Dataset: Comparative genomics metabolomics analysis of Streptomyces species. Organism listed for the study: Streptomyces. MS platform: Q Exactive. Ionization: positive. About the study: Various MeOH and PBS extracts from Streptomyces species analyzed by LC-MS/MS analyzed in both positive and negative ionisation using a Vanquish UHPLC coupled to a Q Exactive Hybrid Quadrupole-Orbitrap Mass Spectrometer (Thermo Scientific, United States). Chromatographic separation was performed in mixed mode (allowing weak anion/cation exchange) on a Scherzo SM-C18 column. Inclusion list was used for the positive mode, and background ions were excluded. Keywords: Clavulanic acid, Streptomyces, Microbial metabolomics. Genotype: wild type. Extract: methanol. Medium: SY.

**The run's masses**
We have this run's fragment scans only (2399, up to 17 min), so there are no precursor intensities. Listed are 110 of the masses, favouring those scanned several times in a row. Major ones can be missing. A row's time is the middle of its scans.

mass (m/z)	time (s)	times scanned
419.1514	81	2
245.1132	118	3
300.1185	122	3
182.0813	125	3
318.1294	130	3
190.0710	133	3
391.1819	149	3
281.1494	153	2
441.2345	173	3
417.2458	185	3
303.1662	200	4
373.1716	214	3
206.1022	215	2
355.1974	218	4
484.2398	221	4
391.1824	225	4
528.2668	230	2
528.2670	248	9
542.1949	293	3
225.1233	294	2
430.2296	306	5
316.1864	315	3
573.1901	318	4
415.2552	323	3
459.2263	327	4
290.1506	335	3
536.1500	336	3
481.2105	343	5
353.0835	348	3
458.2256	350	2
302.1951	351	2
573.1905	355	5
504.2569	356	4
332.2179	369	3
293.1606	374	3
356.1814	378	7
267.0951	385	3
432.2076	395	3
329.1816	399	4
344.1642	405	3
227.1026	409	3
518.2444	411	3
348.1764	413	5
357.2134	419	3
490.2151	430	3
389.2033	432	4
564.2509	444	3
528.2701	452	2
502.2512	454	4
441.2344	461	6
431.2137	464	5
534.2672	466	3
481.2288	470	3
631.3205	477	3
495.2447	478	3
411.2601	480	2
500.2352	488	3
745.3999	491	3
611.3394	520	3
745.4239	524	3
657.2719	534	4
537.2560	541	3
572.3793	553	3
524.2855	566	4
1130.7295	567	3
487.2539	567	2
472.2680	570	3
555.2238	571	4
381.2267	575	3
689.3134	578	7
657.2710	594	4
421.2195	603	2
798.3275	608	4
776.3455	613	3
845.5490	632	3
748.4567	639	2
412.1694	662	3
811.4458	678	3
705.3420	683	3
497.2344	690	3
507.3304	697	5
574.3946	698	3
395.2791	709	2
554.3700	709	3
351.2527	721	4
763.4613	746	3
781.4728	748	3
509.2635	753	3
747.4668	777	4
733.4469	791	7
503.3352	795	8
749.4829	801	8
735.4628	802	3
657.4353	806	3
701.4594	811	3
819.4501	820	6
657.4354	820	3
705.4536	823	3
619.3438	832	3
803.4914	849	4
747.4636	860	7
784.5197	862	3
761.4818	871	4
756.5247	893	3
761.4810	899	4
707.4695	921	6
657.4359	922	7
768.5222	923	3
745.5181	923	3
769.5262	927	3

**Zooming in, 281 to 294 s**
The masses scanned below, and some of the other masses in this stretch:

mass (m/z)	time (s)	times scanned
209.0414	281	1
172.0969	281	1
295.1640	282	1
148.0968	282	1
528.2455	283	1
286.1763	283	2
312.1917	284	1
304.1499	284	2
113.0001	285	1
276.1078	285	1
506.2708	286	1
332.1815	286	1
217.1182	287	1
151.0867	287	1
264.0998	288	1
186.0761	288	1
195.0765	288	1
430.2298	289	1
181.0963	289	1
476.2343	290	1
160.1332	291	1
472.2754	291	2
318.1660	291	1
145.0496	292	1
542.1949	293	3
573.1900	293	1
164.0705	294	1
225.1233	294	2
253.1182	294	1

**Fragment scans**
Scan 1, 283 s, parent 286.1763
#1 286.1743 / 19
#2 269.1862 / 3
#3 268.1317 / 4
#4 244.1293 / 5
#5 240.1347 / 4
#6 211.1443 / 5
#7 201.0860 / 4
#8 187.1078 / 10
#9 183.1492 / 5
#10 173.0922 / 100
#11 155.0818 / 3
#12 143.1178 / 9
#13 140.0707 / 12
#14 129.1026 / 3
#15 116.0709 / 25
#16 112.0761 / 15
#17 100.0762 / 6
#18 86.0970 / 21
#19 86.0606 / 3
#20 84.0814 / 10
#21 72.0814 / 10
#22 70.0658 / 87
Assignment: Ion C13H24N3O4+, likely [M+H]+ of C13H23N3O4; structure open. Confidence 0.96. Likely class: Carboxylic acids and derivatives.
Assigned peaks: 70.0658 C4H8N+; 72.0814 C4H10N+; 84.0814 C5H10N+; 86.0970 C5H12N+; 100.0762 C5H10NO+; 112.0761 C6H10NO+; 116.0709 C5H10NO2+; 140.0707 C7H10NO2+; 143.1178 C7H15N2O+; 173.0922 C7H13N2O3+; 183.1492 C10H19N2O+; 187.1078 C8H15N2O3+; 211.1443 C11H19N2O2+; 240.1347 C11H18N3O3+; 244.1293 C10H18N3O4+; 286.1743 C13H24N3O4+ precursor

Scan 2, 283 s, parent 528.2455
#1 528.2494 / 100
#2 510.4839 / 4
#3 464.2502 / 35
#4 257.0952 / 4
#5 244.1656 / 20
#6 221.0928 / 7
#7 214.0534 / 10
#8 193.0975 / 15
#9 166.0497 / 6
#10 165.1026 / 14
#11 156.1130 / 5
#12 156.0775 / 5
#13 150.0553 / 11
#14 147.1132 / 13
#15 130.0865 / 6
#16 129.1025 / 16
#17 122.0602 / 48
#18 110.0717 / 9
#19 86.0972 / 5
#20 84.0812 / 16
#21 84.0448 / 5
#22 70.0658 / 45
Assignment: By mass alone: 166.0497 C8H8NO3+, 165.1026 C9H13N2O+, 156.1130 C7H14N3O+, 156.0775 C6H10N3O2+, 147.1132 C6H15N2O2+, 130.0865 C6H12NO2+, 129.1025 C6H13N2O+, 122.0602 C7H8NO+, 110.0717 C5H8N3+, 84.0812 C5H10N+, 84.0448 C4H6NO+.

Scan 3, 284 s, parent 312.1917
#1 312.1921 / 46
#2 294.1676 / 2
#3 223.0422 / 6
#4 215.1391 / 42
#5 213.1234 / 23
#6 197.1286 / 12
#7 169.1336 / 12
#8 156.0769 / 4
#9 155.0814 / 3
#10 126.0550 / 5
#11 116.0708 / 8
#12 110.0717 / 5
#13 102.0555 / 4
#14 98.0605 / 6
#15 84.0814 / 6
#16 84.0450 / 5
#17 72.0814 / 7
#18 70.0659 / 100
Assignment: Ion C15H26N3O4+, likely [M+H]+ of C15H25N3O4; structure open. Confidence 0.98.
Ranked candidates for C15H25N3O4 [M+H]+: Pro-Pro-Val, CC(C)C(NC(=O)C1CCCN1C(=O)C1CCCN1)C(=O)O (0.39); Val-pro-pro, CC(C)C(N)C(=O)N1CCCC1C(=O)N1CCCC1C(=O)O (0.11); Pro-Val-Pro, CC(C)C(NC(=O)C1CCCN1)C(=O)N1CCCC1C(=O)O (0.07); not listed (0.43)
Assigned peaks: 70.0659 C4H8N+; 72.0814 C4H10N+; 84.0450 C4H6NO+; 84.0814 C5H10N+; 98.0605 C5H8NO+; 110.0717 C5H8N3+; 116.0708 C5H10NO2+; 126.0550 C6H8NO2+; 169.1336 C9H17N2O+; 197.1286 C10H17N2O2+; 213.1234 C10H17N2O3+; 215.1391 C10H19N2O3+; 312.1921 C15H26N3O4+ precursor

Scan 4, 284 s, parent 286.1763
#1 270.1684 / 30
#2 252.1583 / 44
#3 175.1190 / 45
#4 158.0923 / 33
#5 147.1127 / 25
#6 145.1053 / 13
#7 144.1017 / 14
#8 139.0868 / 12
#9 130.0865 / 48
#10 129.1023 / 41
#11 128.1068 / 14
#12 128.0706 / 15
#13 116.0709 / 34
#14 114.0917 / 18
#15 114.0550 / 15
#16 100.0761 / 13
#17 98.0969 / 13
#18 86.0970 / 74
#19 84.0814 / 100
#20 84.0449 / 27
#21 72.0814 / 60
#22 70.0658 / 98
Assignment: Ion C13H24N3O4+, likely [M+H]+ of C13H23N3O4; structure open. Confidence 0.92.
Assigned peaks: 70.0658 C4H8N+; 72.0814 C4H10N+; 84.0449 C4H6NO+; 84.0814 C5H10N+; 86.0970 C5H12N+; 98.0969 C6H12N+; 100.0761 C5H10NO+; 114.0550 C5H8NO2+; 114.0917 C6H12NO+; 116.0709 C5H10NO2+; 128.0706 C6H10NO2+; 128.1068 C7H14NO+; 129.1023 C6H13N2O+; 130.0865 C6H12NO2+; 139.0868 C7H11N2O+; 144.1017 C7H14NO2+; 147.1127 C6H15N2O2+; 158.0923 C6H12N3O2+

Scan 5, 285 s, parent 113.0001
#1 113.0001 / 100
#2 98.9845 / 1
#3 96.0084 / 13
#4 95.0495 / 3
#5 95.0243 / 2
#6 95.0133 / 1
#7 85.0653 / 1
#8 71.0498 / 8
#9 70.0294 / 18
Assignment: Best ion formula, uncertain: CH6O4P+. A better scan would help confirm this.

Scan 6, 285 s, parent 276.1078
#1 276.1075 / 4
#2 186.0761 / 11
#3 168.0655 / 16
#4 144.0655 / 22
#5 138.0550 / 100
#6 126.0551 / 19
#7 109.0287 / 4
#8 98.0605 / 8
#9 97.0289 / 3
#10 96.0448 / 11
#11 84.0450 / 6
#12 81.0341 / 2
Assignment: Ion formula C11H18NO7+; adduct and structure open. Confidence 1.00. Likely class: Organooxygen compounds.
Assigned peaks: 84.0450 C4H6NO+; 96.0448 C5H6NO+; 98.0605 C5H8NO+; 126.0551 C6H8NO2+; 138.0550 C7H8NO2+; 144.0655 C6H10NO3+; 168.0655 C8H10NO3+; 186.0761 C8H12NO4+; 276.1075 C11H18NO7+ precursor

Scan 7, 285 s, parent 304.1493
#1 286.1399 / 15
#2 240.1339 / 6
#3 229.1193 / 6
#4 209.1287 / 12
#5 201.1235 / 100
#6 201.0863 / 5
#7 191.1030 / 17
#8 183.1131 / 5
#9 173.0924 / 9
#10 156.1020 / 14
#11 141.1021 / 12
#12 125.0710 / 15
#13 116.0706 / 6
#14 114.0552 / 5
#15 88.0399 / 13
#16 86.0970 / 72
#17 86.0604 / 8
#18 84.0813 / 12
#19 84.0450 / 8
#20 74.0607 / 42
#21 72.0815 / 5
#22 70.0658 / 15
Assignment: Ion C12H22N3O6+, likely [M+H]+ of C12H21N3O6; structure open. Confidence 0.84.
Assigned peaks: 70.0658 C4H8N+; 72.0815 C4H10N+; 74.0607 C3H8NO+; 84.0450 C4H6NO+; 84.0813 C5H10N+; 86.0604 C4H8NO+; 86.0970 C5H12N+; 88.0399 C3H6NO2+; 114.0552 C5H8NO2+; 116.0706 C5H10NO2+; 125.0710 C6H9N2O+; 141.1021 C7H13N2O+; 156.1020 C8H14NO2+; 173.0924 C7H13N2O3+; 183.1131 C9H15N2O2+; 191.1030 C7H15N2O4+; 201.1235 C9H17N2O3+; 209.1287 C11H17N2O2+; 229.1193 C10H17N2O4+; 240.1339 C11H18N3O3+; 286.1399 C12H20N3O5+

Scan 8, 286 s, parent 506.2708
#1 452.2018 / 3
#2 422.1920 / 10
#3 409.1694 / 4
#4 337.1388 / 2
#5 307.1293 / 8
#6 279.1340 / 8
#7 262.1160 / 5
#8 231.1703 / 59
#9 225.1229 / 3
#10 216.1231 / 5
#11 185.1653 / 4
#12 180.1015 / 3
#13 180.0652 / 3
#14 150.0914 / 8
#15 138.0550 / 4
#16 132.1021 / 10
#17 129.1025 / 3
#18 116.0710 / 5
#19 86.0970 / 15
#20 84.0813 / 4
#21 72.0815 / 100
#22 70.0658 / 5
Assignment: Ion C22H40N3O10+, likely [M+H]+ of C22H39N3O10; structure open. Confidence 0.84.
Assigned peaks: 70.0658 C4H8N+; 72.0815 C4H10N+; 86.0970 C5H12N+; 116.0710 C5H10NO2+; 132.1021 C6H14NO2+; 138.0550 C7H8NO2+; 150.0914 C9H12NO+; 185.1653 C10H21N2O+; 216.1231 C10H18NO4+; 231.1703 C11H23N2O3+; 422.1920 C20H28N3O7+

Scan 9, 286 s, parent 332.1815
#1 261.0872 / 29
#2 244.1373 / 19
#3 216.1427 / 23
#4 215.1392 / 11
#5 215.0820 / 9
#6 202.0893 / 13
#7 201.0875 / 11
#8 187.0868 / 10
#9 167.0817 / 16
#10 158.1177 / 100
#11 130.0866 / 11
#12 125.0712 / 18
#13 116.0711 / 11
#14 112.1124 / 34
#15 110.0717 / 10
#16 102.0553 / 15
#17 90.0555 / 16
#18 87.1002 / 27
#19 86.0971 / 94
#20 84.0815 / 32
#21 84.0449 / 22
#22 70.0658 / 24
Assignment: Best ion formula, uncertain: C14H26N3O6+. Confidence 0.84.
Assigned peaks: 70.0658 C4H8N+; 84.0449 C4H6NO+; 84.0815 C5H10N+; 86.0971 C5H12N+; 90.0555 C3H8NO2+; 102.0553 C4H8NO2+; 110.0717 C5H8N3+; 112.1124 C7H14N+; 116.0711 C5H10NO2+; 125.0712 C6H9N2O+; 130.0866 C6H12NO2+; 158.1177 C8H16NO2+; 167.0817 C8H11N2O2+; 187.0868 C11H11N2O+; 201.0875 C8H13N2O4+; 215.0820 C12H11N2O2+; 215.1392 C10H19N2O3+

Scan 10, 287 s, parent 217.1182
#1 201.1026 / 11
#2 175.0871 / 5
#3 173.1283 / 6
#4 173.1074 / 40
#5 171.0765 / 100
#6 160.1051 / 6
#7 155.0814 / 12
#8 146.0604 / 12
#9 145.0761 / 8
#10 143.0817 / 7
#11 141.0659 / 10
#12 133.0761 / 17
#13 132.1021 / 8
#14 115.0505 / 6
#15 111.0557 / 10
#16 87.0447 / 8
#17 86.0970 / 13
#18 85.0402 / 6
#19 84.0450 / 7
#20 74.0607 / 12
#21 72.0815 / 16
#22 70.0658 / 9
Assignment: Ion C9H17N2O4+, likely [M+H]+ of C9H16N2O4; structure open. Confidence 0.92.
Assigned peaks: 70.0658 C4H8N+; 72.0815 C4H10N+; 74.0607 C3H8NO+; 84.0450 C4H6NO+; 85.0402 C3H5N2O+; 86.0970 C5H12N+; 87.0447 C4H7O2+; 111.0557 C5H7N2O+; 115.0505 C4H7N2O2+; 132.1021 C6H14NO2+; 133.0761 C8H9N2+; 141.0659 C6H9N2O2+; 143.0817 C6H11N2O2+; 145.0761 C9H9N2+; 146.0604 C9H8NO+; 155.0814 C7H11N2O2+; 171.0765 C7H11N2O3+; 173.1283 C8H17N2O2+

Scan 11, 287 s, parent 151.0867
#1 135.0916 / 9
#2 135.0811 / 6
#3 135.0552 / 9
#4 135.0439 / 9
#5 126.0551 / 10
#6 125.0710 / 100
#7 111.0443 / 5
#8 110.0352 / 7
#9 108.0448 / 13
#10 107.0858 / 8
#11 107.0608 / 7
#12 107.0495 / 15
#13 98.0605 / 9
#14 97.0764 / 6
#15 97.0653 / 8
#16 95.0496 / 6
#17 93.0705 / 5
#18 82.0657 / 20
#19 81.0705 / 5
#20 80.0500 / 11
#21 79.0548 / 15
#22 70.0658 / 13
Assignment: Ion formula C8H11N2O+; adduct and structure open. Confidence 0.91.
Assigned peaks: 70.0658 C4H8N+; 79.0548 C6H7+; 80.0500 C5H6N+; 81.0705 C6H9+; 82.0657 C5H8N+; 93.0705 C7H9+; 95.0496 C6H7O+; 97.0653 C6H9O+; 97.0764 C5H9N2+; 98.0605 C5H8NO+; 107.0495 C7H7O+; 107.0608 C6H7N2+; 108.0448 C6H6NO+; 125.0710 C6H9N2O+; 135.0552 C7H7N2O+

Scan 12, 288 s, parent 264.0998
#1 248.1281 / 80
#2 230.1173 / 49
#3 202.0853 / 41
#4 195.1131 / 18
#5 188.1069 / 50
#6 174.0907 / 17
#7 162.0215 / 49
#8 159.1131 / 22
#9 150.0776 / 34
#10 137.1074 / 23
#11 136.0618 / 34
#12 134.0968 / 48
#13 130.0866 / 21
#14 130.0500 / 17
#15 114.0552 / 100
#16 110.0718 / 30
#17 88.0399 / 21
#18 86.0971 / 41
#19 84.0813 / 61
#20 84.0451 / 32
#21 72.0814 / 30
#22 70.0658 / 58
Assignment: By mass alone: 159.1131 C7H15N2O2+, 150.0776 C6H8N5+, 137.1074 C8H13N2+, 136.0618 C5H6N5+, 134.0968 C9H12N+, 130.0866 C6H12NO2+, 130.0500 C5H8NO3+, 114.0552 C5H8NO2+, 110.0718 C5H8N3+, 88.0399 C3H6NO2+, 84.0813 C5H10N+.

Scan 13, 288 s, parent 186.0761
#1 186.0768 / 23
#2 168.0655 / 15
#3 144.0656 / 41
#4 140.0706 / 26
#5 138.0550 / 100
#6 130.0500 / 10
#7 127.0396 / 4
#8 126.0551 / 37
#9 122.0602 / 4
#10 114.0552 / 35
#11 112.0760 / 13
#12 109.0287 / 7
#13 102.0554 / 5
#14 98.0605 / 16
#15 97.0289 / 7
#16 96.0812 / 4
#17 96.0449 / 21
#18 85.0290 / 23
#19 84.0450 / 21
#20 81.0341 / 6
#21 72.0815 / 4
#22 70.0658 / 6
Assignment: Ion formula C8H12NO4+; adduct and structure open. Confidence 1.00.
Assigned peaks: 70.0658 C4H8N+; 81.0341 C5H5O+; 84.0450 C4H6NO+; 85.0290 C4H5O2+; 96.0449 C5H6NO+; 97.0289 C5H5O2+; 98.0605 C5H8NO+; 102.0554 C4H8NO2+; 109.0287 C6H5O2+; 112.0760 C6H10NO+; 114.0552 C5H8NO2+; 126.0551 C6H8NO2+; 127.0396 C6H7O3+; 130.0500 C5H8NO3+; 138.0550 C7H8NO2+; 140.0706 C7H10NO2+; 144.0656 C6H10NO3+; 168.0655 C8H10NO3+; 186.0768 C8H12NO4+ precursor

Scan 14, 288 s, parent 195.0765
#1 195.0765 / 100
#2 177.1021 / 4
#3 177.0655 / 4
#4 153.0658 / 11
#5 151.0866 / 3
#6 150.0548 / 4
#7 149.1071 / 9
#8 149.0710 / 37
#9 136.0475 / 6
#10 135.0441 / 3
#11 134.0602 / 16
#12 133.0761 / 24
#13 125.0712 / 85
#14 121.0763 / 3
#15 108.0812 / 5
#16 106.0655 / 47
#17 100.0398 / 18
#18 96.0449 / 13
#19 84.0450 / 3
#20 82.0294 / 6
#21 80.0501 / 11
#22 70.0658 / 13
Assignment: Ion formula C9H11N2O3+; adduct and structure open. Confidence 0.97.
Assigned peaks: 70.0658 C4H8N+; 80.0501 C5H6N+; 82.0294 C4H4NO+; 96.0449 C5H6NO+; 100.0398 C4H6NO2+; 106.0655 C7H8N+; 108.0812 C7H10N+; 125.0712 C6H9N2O+; 133.0761 C8H9N2+; 134.0602 C8H8NO+; 149.0710 C8H9N2O+; 150.0548 C8H8NO2+; 153.0658 C7H9N2O2+; 177.0655 C9H9N2O2+; 195.0765 C9H11N2O3+ precursor

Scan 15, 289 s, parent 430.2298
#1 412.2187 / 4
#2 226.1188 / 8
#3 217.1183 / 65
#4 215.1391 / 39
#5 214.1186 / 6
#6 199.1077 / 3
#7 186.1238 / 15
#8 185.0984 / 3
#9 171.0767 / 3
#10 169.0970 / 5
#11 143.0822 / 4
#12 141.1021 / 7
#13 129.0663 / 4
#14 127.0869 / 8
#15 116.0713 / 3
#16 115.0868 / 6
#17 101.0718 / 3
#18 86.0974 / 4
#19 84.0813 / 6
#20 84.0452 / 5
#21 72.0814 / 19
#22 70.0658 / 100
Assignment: Ion C18H32N5O7+, likely [M+H]+ of C18H31N5O7; structure open. Confidence 0.99.
Assigned peaks: 70.0658 C4H8N+; 72.0814 C4H10N+; 84.0452 C4H6NO+; 84.0813 C5H10N+; 86.0974 C5H12N+; 115.0868 C5H11N2O+; 127.0869 C6H11N2O+; 141.1021 C7H13N2O+; 169.0970 C8H13N2O2+; 186.1238 C8H16N3O2+; 214.1186 C9H16N3O3+; 215.1391 C10H19N2O3+; 217.1183 C9H17N2O4+; 226.1188 C10H16N3O3+

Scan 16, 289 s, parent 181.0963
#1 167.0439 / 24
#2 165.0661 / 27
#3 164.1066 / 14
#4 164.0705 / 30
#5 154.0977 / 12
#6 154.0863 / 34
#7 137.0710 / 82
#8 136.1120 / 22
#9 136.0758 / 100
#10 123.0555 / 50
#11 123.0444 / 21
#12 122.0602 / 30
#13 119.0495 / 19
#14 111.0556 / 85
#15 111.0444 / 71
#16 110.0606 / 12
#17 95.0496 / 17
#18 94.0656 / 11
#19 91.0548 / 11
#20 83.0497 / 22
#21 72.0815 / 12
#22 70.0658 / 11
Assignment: Losses from the precursor: NH3 to 164.0705, HCN to 154.0863, CH3NO to 136.0758. By mass alone: 154.0863 C8H12NO2+, 137.0710 C7H9N2O+, 136.0758 C8H10NO+, 123.0555 C6H7N2O+, 123.0444 C7H7O2+, 122.0602 C7H8NO+, 111.0556 C5H7N2O+, 111.0444 C6H7O2+, 110.0606 C6H8NO+, 95.0496 C6H7O+, 94.0656 C6H8N+, 91.0548 C7H7+, 83.0497 C5H7O+.

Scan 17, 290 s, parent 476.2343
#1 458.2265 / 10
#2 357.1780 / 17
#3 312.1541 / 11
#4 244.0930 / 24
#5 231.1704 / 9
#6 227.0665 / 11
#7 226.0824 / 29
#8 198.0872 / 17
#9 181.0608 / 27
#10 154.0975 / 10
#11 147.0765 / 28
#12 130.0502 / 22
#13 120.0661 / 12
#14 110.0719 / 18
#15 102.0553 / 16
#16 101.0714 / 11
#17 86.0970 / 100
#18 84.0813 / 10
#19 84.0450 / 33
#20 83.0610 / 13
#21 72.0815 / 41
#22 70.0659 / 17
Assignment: By mass alone: 154.0975 C7H12N3O+, 147.0765 C5H11N2O3+, 130.0502 C5H8NO3+, 120.0661 C4H10NO3+, 110.0719 C5H8N3+, 102.0553 C4H8NO2+, 101.0714 C4H9N2O+, 86.0970 C5H12N+, 84.0813 C5H10N+.

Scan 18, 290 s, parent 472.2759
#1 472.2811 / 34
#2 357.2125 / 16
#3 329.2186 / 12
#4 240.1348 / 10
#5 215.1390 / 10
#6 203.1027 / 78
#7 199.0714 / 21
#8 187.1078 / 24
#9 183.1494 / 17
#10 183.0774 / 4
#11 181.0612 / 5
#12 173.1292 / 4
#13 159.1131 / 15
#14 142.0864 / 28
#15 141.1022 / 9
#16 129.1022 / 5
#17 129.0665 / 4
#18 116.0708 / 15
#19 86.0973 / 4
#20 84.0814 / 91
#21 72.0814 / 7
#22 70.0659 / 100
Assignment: By mass alone: 159.1131 C7H15N2O2+, 142.0864 C7H12NO2+, 141.1022 C7H13N2O+, 129.1022 C6H13N2O+, 116.0708 C5H10NO2+, 84.0814 C5H10N+.

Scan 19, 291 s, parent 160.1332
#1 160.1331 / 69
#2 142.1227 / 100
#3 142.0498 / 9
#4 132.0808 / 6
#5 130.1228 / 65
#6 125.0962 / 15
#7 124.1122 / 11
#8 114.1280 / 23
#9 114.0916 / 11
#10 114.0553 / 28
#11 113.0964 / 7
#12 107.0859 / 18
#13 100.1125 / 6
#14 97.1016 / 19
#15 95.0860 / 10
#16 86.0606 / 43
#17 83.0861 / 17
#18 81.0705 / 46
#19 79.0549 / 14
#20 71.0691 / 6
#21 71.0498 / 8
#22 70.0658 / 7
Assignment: Ion formula C8H18NO2+; adduct and structure open. Confidence 1.00.
Assigned peaks: 70.0658 C4H8N+; 71.0498 C4H7O+; 79.0549 C6H7+; 81.0705 C6H9+; 83.0861 C6H11+; 86.0606 C4H8NO+; 95.0860 C7H11+; 97.1016 C7H13+; 100.1125 C6H14N+; 107.0859 C8H11+; 113.0964 C7H13O+; 114.0916 C6H12NO+; 114.1280 C7H16N+; 124.1122 C8H14N+; 125.0962 C8H13O+; 130.1228 C7H16NO+; 142.1227 C8H16NO+; 160.1331 C8H18NO2+ precursor

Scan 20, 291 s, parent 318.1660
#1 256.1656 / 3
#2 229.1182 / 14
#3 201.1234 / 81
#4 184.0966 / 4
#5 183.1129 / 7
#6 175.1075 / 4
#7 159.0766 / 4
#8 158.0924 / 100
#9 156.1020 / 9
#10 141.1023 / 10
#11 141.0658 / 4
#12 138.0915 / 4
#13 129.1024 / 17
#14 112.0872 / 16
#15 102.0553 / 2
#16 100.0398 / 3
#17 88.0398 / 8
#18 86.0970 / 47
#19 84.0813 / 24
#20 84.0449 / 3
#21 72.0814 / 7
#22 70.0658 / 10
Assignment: Ion C13H24N3O6+, likely [M+H]+ of C13H23N3O6; structure open. Confidence 0.95.
Assigned peaks: 70.0658 C4H8N+; 72.0814 C4H10N+; 84.0813 C5H10N+; 86.0970 C5H12N+; 88.0398 C3H6NO2+; 112.0872 C5H10N3+; 129.1024 C6H13N2O+; 138.0915 C8H12NO+; 141.0658 C6H9N2O2+; 141.1023 C7H13N2O+; 156.1020 C8H14NO2+; 158.0924 C6H12N3O2+; 183.1129 C9H15N2O2+; 201.1234 C9H17N2O3+; 229.1182 C10H17N2O4+

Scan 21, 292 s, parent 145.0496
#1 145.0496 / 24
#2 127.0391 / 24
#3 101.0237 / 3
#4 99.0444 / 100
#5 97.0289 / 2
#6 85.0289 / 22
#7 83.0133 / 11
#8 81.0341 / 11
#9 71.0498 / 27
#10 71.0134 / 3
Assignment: Ion formula C6H9O4+; adduct and structure open. Confidence 1.00.
Assigned peaks: 71.0498 C4H7O+; 81.0341 C5H5O+; 83.0133 C4H3O2+; 85.0289 C4H5O2+; 99.0444 C5H7O2+; 127.0391 C6H7O3+; 145.0496 C6H9O4+ precursor

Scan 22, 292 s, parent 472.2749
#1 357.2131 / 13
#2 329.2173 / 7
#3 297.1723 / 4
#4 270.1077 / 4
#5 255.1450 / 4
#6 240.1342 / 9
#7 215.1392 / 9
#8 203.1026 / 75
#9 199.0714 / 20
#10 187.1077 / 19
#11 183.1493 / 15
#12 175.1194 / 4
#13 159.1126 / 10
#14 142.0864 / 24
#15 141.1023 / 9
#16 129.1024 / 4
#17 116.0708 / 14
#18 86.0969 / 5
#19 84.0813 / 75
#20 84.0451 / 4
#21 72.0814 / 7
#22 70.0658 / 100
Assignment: By mass alone: 159.1126 C7H15N2O2+, 142.0864 C7H12NO2+, 141.1023 C7H13N2O+, 116.0708 C5H10NO2+, 84.0813 C5H10N+.

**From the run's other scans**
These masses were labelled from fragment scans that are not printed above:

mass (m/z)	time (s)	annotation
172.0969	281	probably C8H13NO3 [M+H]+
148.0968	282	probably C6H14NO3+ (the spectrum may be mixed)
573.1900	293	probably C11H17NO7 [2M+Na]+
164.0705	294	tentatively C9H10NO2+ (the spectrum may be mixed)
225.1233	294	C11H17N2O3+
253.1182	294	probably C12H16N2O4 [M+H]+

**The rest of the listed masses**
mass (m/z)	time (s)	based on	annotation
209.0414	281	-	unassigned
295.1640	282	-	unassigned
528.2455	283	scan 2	unassigned
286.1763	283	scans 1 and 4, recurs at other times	probably C13H23N3O4 [M+H]+ (perhaps background, or a peak's tail)
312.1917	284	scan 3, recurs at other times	probably C15H25N3O4 [M+H]+ (perhaps background, or a peak's tail)
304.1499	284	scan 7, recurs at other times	probably C12H21N3O6 [M+H]+ (perhaps background, or a peak's tail)
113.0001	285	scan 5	tentatively CH6O4P+
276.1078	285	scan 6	C11H18NO7+
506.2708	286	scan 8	probably C22H39N3O10 [M+H]+
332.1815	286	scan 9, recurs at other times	tentatively C14H26N3O6+ (perhaps background, or a peak's tail)
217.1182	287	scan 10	probably C9H16N2O4 [M+H]+
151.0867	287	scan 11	C8H11N2O+
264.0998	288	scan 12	unassigned
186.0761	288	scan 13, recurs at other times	C8H12NO4+ (perhaps background, or a peak's tail)
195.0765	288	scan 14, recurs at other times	C9H11N2O3+ (perhaps background, or a peak's tail)
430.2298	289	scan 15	probably C18H31N5O7 [M+H]+
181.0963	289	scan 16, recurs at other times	unassigned (perhaps background, or a peak's tail)
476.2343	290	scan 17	unassigned
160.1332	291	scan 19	C8H18NO2+
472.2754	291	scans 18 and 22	unassigned
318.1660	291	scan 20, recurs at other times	probably C13H23N3O6 [M+H]+ (perhaps background, or a peak's tail)
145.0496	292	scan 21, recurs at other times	C6H9O4+ (perhaps background, or a peak's tail)
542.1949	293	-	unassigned